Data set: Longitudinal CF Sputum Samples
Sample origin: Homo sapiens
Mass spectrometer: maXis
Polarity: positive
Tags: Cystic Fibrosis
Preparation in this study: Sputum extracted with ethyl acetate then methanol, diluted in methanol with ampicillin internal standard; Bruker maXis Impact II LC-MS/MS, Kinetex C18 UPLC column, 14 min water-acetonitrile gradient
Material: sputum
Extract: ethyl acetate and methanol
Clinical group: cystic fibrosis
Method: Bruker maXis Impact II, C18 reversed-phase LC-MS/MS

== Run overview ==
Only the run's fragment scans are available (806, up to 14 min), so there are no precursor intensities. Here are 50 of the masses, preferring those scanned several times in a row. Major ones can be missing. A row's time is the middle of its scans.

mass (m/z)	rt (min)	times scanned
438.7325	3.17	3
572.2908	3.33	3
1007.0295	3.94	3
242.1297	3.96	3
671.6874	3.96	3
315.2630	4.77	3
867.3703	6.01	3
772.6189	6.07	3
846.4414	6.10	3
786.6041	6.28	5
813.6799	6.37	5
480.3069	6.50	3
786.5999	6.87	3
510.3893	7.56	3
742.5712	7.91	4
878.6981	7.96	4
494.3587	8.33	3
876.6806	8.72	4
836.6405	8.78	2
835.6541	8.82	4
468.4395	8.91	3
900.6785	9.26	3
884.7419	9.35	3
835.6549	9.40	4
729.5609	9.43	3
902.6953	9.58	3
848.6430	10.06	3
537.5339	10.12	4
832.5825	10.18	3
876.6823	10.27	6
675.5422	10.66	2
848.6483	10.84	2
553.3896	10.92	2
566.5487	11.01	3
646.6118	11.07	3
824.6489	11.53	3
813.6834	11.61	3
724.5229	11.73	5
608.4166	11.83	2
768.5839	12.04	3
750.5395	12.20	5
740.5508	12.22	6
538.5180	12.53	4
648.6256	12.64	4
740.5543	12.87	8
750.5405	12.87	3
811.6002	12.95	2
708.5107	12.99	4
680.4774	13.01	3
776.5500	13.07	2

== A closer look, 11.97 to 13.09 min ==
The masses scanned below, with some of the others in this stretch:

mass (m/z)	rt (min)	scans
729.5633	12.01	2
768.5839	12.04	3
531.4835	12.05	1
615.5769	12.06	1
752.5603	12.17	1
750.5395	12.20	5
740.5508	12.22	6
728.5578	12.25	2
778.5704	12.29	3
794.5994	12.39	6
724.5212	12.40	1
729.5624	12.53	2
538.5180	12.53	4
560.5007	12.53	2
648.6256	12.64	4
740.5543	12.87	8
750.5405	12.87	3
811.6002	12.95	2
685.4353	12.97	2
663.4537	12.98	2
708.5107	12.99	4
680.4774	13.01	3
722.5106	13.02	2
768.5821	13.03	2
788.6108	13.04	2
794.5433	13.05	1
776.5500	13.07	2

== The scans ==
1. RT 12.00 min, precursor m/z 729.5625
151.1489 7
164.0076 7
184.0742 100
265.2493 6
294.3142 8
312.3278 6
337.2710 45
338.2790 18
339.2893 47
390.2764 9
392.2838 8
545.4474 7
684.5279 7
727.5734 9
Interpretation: Tentatively the lipid PE O-36:3 (C41H78NO7P, [M+H]+). The selected precursor is its M+1 isotope peak.

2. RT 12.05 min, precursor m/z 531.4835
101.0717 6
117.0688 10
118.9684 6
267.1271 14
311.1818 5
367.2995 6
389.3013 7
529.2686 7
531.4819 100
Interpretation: The ion is C32H64N2NaO2+. Another ion of the same compound would help confirm this.

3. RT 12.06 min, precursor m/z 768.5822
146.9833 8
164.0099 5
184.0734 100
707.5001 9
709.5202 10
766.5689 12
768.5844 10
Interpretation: Tentatively the lipid PC O-36:4 (C44H82NO7P, [M+H]+). This scan alone may not settle the call.
Peak assignments:
m/z 146.9833 C4H4O4P+
m/z 164.0099 C4H7NO4P+
m/z 709.5202 C41H74O7P+ loss of C3H9N
m/z 768.5844 precursor

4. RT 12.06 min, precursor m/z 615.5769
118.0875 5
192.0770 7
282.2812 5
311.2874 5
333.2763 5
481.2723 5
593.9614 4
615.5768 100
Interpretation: Tentative composition C38H76N2NaO2+. Another ion of the same compound would help confirm this.

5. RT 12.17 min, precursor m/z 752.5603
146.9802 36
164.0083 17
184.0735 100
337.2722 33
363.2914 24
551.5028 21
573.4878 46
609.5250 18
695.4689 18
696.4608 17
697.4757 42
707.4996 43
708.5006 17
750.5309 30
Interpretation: Tentative composition C43H79NO7P+.
Peak assignments:
m/z 337.2722 C21H37O3+
m/z 551.5028 C35H67O4+
m/z 573.4878 C37H65O4+
m/z 707.4996 C41H72O7P+ loss of C2H7N

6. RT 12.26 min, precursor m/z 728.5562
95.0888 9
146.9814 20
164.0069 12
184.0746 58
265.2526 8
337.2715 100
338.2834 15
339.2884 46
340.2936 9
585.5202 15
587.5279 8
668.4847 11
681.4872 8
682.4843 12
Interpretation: Ion C41H79NO7P+, likely [M+H]+ of C41H78NO7P; structure open. Likely class: Glycerophospholipids.
Peak assignments:
m/z 265.2526 C18H33O+
m/z 337.2715 C21H37O3+
m/z 339.2884 C21H39O3+
m/z 585.5202 C39H69O3+

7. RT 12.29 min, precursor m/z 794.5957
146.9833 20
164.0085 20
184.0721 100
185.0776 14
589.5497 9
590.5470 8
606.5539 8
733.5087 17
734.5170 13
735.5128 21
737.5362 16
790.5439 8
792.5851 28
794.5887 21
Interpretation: Tentative composition C46H83NO7P+. The selected precursor is its M+2 isotope peak.

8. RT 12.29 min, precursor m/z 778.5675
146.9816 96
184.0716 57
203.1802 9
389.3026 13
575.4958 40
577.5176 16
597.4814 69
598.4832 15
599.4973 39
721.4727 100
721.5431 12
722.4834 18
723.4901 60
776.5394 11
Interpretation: Tentative composition C45H81NO7P+. This scan alone may not settle the call. Much of the strong signal is not assigned to this ion.

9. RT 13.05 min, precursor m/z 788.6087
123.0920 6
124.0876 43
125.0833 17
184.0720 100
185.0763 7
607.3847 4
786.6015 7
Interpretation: Lipid PC 36:1 (C44H86NO8P, [M+H]+); chains and positions are not fixed.

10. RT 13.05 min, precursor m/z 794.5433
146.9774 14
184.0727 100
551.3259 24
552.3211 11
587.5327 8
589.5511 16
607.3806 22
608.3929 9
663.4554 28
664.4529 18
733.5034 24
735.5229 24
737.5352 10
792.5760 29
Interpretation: Tentative composition C43H82KNO7P+. Another ion of the same compound would help confirm this.

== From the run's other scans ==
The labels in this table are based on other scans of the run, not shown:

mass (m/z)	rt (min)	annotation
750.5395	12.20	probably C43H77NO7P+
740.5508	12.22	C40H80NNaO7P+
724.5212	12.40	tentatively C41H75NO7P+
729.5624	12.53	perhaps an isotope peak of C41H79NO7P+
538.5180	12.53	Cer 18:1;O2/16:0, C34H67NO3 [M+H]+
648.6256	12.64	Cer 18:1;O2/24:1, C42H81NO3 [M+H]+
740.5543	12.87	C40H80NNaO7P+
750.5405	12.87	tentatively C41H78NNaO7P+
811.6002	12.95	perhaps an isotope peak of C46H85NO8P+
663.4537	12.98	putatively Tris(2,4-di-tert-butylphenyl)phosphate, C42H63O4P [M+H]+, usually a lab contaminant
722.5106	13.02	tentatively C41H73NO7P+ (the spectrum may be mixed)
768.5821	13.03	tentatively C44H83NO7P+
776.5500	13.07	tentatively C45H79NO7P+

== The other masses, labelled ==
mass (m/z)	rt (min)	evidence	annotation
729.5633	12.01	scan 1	perhaps an isotope peak of C41H79NO7P+
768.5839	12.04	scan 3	tentatively PC O-36:4, C44H82NO7P [M+H]+
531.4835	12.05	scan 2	probably C32H64N2NaO2+
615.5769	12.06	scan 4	tentatively C38H76N2NaO2+
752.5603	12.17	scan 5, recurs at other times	tentatively C43H79NO7P+ (perhaps background, or a peak's tail)
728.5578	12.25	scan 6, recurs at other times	probably C41H78NO7P [M+H]+ (perhaps background, or a peak's tail)
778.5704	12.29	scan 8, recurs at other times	tentatively C45H81NO7P+ (the spectrum may be mixed) (perhaps background, or a peak's tail)
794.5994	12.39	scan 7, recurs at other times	perhaps an isotope peak of C46H83NO7P+ (perhaps background, or a peak's tail)
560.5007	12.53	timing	probably [M+Na]+ of the molecule that gives 538.5180 (Cer 18:1;O2/16:0)
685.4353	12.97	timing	probably [M+Na]+ of the molecule that gives 663.4537 (putatively Tris(2,4-di-tert-butylphenyl)phosphate), usually a lab contaminant
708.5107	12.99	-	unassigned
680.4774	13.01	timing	probably [M+NH4]+ of the molecule that gives 663.4537 (putatively Tris(2,4-di-tert-butylphenyl)phosphate), usually a lab contaminant
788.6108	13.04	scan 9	PC 36:1, C44H86NO8P [M+H]+
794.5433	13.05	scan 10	tentatively C43H82KNO7P+

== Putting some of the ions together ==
- At 12.53 min, 2 masses probably come from one molecule, Cer 18:1;O2/16:0 (C34H67NO3): 538.5180 [M+H]+ and 560.5007 [M+Na]+.
- At 12.98 min, 3 masses probably come from one molecule, putatively Tris(2,4-di-tert-butylphenyl)phosphate (C42H63O4P), usually a lab contaminant: 663.4537 [M+H]+, 685.4353 [M+Na]+ and 680.4774 [M+NH4]+.